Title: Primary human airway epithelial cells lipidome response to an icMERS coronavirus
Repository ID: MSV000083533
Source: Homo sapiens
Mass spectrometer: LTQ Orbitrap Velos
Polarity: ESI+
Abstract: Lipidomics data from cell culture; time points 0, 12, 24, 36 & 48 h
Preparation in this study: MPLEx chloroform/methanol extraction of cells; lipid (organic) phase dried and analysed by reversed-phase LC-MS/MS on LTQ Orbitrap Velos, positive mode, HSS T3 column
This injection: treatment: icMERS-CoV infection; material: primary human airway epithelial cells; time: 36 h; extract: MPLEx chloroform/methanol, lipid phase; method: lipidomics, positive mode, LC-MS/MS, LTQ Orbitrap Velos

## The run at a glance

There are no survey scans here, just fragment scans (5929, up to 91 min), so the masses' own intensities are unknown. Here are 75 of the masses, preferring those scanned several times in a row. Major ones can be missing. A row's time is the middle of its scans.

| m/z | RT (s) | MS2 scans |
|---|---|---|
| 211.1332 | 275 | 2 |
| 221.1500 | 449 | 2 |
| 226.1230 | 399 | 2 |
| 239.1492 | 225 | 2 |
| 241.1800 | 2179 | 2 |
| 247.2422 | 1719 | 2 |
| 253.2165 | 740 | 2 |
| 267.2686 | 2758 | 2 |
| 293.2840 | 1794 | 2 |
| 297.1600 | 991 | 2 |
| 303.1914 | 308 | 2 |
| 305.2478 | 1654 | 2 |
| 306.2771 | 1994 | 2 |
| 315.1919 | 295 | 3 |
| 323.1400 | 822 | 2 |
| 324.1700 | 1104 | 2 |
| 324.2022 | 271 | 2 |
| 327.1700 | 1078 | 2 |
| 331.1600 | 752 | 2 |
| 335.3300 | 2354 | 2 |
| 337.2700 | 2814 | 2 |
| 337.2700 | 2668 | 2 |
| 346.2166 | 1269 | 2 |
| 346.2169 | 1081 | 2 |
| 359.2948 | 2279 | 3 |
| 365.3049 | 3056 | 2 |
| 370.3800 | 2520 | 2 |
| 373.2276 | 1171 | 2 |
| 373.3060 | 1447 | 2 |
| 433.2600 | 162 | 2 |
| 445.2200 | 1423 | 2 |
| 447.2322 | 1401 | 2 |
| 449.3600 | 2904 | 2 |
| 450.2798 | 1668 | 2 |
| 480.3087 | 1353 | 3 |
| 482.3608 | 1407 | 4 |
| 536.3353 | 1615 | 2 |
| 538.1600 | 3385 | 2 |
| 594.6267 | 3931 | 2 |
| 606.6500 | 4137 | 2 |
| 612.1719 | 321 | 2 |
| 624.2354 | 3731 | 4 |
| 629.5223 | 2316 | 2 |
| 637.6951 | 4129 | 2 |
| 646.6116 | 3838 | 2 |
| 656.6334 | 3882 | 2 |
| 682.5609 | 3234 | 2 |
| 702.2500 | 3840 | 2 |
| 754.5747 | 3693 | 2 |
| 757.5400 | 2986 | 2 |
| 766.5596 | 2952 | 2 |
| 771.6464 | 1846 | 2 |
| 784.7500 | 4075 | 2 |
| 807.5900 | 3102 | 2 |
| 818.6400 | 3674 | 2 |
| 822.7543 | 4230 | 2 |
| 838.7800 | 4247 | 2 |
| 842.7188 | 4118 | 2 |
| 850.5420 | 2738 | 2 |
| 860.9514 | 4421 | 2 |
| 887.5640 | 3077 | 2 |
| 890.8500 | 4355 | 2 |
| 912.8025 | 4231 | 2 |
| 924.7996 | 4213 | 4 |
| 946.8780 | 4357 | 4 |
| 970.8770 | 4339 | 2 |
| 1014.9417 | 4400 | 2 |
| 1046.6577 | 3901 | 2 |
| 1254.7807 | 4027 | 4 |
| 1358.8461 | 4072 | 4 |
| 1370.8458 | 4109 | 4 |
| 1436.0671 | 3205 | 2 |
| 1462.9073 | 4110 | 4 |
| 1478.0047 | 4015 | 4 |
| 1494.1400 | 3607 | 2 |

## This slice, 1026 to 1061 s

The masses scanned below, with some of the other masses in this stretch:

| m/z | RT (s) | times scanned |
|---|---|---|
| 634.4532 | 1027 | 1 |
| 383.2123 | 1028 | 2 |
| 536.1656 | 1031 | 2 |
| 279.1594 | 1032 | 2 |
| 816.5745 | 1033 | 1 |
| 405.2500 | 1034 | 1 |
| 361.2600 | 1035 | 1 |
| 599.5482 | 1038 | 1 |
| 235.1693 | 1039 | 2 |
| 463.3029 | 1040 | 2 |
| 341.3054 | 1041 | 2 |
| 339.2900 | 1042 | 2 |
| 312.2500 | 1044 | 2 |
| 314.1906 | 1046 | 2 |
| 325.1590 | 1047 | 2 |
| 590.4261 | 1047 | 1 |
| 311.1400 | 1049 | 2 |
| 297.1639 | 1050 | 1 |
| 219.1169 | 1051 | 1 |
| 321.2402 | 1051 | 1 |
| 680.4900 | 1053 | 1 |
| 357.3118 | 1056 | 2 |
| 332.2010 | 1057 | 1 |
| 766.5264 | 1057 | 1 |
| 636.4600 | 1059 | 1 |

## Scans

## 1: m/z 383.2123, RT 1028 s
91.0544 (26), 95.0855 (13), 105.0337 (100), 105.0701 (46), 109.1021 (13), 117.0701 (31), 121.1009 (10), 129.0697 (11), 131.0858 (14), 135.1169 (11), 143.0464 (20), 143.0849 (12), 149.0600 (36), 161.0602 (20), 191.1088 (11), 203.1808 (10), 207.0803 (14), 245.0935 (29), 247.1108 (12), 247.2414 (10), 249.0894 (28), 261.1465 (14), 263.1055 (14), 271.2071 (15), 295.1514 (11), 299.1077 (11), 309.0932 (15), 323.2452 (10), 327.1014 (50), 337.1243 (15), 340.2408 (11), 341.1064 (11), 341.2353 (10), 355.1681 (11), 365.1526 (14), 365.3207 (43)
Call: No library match. Formula: undetermined. Low-mass fragments fit 143.0849 C11H11+, 135.1169 C10H15+, 131.0858 C10H11+, 129.0697 C10H9+, 121.1009 C9H13+, 117.0701 C9H9+, 109.1021 C8H13+, 105.0701 C8H9+, 95.0855 C7H11+, 91.0544 C7H7+. Possible markers: 91.0544 (benzyl or tropylium).

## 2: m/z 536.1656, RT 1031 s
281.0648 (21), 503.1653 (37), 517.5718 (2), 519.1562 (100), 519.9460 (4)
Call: Reads as siloxane background ion. A better scan would help confirm this. Estimated probability 0.93.

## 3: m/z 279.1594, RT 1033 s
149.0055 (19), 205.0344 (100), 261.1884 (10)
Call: The ion is C16H23O4+. A better scan would help confirm this. Some main peaks are unassigned, so the spectrum may be mixed.

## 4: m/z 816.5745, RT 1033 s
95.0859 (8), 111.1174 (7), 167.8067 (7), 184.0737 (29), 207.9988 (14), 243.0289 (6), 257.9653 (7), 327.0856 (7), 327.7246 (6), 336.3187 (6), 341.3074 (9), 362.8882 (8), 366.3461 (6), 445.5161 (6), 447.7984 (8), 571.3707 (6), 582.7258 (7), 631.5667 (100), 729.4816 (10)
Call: PS 38:2, C44H82NO10P, [M+H]+; phosphatidylserine by its class-specific fragments.
Assigned peaks: m/z 95.0859 C7H11+ | m/z 111.1174 C8H15+ | m/z 243.0289 C13H7O5+ | m/z 257.9653 C4H5NO10P+ | m/z 631.5667 C41H75O4+

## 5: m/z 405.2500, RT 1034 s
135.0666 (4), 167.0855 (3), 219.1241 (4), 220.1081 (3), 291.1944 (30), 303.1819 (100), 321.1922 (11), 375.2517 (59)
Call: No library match. Ranked ion formulas (unconfirmed): C21H33N4O4+, score 0.16.

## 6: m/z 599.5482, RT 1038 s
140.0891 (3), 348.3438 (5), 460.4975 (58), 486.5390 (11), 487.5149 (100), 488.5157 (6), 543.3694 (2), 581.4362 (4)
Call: Tentative composition C35H67N8+. A better scan would help confirm this.

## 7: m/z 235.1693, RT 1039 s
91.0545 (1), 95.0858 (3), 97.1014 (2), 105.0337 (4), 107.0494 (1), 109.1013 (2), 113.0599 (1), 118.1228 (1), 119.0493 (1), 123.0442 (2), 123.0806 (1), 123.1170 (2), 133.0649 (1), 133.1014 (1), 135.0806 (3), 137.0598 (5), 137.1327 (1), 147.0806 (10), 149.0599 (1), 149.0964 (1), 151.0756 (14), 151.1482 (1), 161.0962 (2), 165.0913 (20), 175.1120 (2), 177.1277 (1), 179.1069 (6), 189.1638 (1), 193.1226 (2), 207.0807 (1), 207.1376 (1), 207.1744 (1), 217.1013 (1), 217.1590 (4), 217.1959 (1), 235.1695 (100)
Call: Likely formula C15H22O2 ([M+H]+, ion C15H23O2+). Estimated probability 0.95.
Assigned peaks: m/z 91.0545 C7H7+ | m/z 95.0858 C7H11+ | m/z 97.1014 C7H13+ | m/z 105.0337 C7H5O+ | m/z 107.0494 C7H7O+ | m/z 109.1013 C8H13+ | m/z 119.0493 C8H7O+ | m/z 123.0442 C7H7O2+ | m/z 123.1170 C9H15+ | m/z 135.0806 C9H11O+ | m/z 137.0598 C8H9O2+ | m/z 137.1327 C10H17+ | m/z 147.0806 C10H11O+ | m/z 149.0599 C9H9O2+ | m/z 149.0964 C10H13O+ | m/z 151.0756 C9H11O2+ | m/z 161.0962 C11H13O+ | m/z 165.0913 C10H13O2+ | m/z 175.1120 C12H15O+ | m/z 179.1069 C11H15O2+ | m/z 189.1638 C14H21+ | m/z 193.1226 C12H17O2+ | m/z 207.1376 C13H19O2+ | m/z 207.1744 C14H23O+ | m/z 217.1590 C15H21O+ | m/z 235.1695 precursor

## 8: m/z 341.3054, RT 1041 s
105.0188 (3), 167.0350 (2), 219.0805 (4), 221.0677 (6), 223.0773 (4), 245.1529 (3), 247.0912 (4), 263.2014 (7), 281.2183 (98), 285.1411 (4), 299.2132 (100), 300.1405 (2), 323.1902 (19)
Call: Tentative composition C21H41O3+. A better scan would help confirm this. Some main peaks are unassigned, so the spectrum may be mixed.

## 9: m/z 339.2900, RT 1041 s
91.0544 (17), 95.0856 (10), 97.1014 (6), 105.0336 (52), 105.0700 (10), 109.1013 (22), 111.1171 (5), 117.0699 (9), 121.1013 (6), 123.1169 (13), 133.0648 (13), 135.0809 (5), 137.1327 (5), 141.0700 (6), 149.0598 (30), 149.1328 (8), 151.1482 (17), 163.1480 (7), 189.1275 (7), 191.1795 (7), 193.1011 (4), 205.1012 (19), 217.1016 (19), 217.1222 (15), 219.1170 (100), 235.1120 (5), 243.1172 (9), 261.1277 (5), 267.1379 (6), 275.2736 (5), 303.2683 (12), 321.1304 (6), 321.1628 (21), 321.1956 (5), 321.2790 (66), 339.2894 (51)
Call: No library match. Formula: undetermined. Neutral losses: H2O to 321.2790, 2 H2O to 303.2683. Low-mass fragments fit 163.1480 C12H19+, 151.1482 C11H19+, 149.1328 C11H17+, 137.1327 C10H17+, 135.0809 C9H11O+, 123.1169 C9H15+, 121.1013 C9H13+, 117.0699 C9H9+, 111.1171 C8H15+, 109.1013 C8H13+, 105.0700 C8H9+, 97.1014 C7H13+, 95.0856 C7H11+, 91.0544 C7H7+. Possible markers: 91.0544 (benzyl or tropylium).

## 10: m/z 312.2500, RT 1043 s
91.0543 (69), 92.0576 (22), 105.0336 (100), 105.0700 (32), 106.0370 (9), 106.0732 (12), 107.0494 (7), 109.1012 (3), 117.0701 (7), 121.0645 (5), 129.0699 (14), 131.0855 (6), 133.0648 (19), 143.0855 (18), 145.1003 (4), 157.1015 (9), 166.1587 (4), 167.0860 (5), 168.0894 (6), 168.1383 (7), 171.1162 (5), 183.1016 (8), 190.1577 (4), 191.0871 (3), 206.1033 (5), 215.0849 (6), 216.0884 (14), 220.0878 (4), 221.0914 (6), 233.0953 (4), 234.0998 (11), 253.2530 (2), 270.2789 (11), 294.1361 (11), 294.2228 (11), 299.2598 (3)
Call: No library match. Formula: undetermined. Low-mass fragments fit 107.0494 C7H7O+, 105.0700 C8H9+, 91.0543 C7H7+. Possible markers: 91.0543 (benzyl or tropylium).

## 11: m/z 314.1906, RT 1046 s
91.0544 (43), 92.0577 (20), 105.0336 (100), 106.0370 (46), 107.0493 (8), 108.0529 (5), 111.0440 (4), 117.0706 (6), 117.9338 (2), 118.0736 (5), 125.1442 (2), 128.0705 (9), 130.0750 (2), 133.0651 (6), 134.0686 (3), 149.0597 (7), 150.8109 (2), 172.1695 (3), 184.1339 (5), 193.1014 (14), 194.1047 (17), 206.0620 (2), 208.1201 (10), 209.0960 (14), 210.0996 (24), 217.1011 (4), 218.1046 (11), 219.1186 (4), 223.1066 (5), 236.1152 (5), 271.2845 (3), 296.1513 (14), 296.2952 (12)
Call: Tentative composition C23H24N+. This ion alone may not settle the call. Some main peaks are unassigned, so the spectrum may be mixed.

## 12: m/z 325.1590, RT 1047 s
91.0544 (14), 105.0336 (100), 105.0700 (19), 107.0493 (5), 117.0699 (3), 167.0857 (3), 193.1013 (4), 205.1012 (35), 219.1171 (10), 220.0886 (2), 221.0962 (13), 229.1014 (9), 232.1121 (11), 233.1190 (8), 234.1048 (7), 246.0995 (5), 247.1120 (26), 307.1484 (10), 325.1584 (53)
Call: The ion is C24H21O+. Estimated probability 0.95.
Assigned peaks: m/z 91.0544 C7H7+ | m/z 105.0336 C7H5O+ | m/z 105.0700 C8H9+ | m/z 107.0493 C7H7O+ | m/z 193.1013 C15H13+ | m/z 205.1012 C16H13+ | m/z 219.1171 C17H15+ | m/z 221.0962 C16H13O+ | m/z 229.1014 C18H13+ | m/z 247.1120 C18H15O+ | m/z 307.1484 C24H19+ | m/z 325.1584 precursor

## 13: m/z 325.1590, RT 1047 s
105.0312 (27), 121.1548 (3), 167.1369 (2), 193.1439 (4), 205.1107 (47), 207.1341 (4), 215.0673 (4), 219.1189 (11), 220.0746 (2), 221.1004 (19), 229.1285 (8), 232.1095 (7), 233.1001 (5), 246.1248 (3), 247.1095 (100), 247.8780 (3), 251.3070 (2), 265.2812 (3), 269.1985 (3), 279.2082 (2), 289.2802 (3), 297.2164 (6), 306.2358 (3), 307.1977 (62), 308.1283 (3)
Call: The ion is C24H21O+. A better scan would help confirm this.

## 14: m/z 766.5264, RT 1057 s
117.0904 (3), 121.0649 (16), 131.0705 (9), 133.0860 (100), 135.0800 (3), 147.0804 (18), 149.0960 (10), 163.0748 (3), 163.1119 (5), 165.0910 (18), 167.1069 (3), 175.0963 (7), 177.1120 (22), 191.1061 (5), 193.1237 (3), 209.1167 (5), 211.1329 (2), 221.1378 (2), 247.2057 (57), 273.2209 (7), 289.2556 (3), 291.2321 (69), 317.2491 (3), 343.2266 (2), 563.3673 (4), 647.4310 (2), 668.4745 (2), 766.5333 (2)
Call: [M+NH4]+ of C39H72O13; a weak lead is CCCCCCCCCc1ccc(OCCOCCOCCOCCOCCOCCOCCOCCOCCOCCOCCOCCO)cc1 or something close to it. Estimated probability 0.53.
Structure candidates for C39H72O13 [M+NH4]+, most likely first: 0.20 CCCCCCCCCc1ccc(OCCOCCOCCOCCOCCOCCOCCOCCOCCOCCOCCOCCO)cc1 | 0.04 CCC(C)CCC(CC)c1ccc(OCCOCCOCCOCCOCCOCCOCCOCCOCCOCCOCCOCCO)cc1 | 0.03 CCCCCCC(C)(C)c1ccc(OCCOCCOCCOCCOCCOCCOCCOCCOCCOCCOCCOCCO)cc1 | 0.73 something else
Assigned peaks: m/z 121.0649 C8H9O+ | m/z 131.0705 C6H11O3+ | m/z 133.0860 C6H13O3+ | m/z 147.0804 C10H11O+ | m/z 149.0960 C10H13O+ | m/z 163.1119 C11H15O+ | m/z 165.0910 C10H13O2+ | m/z 175.0963 C8H15O4+ | m/z 177.1120 C8H17O4+ | m/z 191.1061 C12H15O2+ | m/z 209.1167 C12H17O3+ | m/z 247.2057 C17H27O+ | m/z 273.2209 C19H29O+ | m/z 291.2321 C19H31O2+ | m/z 766.5333 precursor

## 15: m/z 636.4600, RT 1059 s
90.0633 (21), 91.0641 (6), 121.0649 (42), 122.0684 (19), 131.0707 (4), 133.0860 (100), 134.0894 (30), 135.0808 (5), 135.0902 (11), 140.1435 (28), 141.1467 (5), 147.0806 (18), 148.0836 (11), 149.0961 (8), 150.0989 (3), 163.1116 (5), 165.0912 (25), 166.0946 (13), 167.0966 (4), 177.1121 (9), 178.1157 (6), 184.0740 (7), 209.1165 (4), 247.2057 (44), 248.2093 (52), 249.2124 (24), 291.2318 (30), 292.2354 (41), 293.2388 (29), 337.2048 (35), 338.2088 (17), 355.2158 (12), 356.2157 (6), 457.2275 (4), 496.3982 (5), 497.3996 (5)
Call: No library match. Formula: undetermined. Low-mass fragments fit 140.1435 C9H18N+, 135.0808 C9H11O+.

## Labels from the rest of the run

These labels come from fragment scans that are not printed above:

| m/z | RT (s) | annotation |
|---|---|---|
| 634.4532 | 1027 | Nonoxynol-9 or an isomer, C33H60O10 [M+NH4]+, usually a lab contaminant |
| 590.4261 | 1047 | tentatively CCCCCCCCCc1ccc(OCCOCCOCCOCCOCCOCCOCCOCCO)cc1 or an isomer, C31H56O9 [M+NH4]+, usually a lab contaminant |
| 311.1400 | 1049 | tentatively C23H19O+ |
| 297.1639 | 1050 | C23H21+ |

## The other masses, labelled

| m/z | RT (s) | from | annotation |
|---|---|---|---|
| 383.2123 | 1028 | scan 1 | unknown |
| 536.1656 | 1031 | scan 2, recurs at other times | probably a siloxane background ion (perhaps background, or a peak's tail) |
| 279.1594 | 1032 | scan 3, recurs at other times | probably C16H23O4+ (the spectrum may be mixed) (perhaps background, or a peak's tail) |
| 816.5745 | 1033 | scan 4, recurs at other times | PS 38:2, C44H82NO10P [M+H]+ (perhaps background, or a peak's tail) |
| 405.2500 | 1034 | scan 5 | unknown |
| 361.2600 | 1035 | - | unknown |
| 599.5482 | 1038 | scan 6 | tentatively C35H67N8+ |
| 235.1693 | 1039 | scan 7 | probably C15H22O2 [M+H]+ |
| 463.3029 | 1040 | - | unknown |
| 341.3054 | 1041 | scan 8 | tentatively C21H41O3+ (the spectrum may be mixed) |
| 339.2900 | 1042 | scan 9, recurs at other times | unknown (perhaps background, or a peak's tail) |
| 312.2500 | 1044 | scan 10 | unknown |
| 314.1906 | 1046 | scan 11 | tentatively C23H24N+ (the spectrum may be mixed) |
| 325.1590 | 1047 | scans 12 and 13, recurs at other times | C24H21O+ (perhaps background, or a peak's tail) |
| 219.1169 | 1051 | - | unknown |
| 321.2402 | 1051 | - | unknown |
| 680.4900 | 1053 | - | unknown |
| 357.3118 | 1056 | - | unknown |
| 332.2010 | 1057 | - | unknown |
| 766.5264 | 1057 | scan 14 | tentatively CCCCCCCCCc1ccc(OCCOCCOCCOCCOCCOCCOCCOCCOCCOCCOCCOCCO)cc1 or an isomer, C39H72O13 [M+NH4]+, usually a lab contaminant |
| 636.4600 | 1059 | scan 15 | unknown |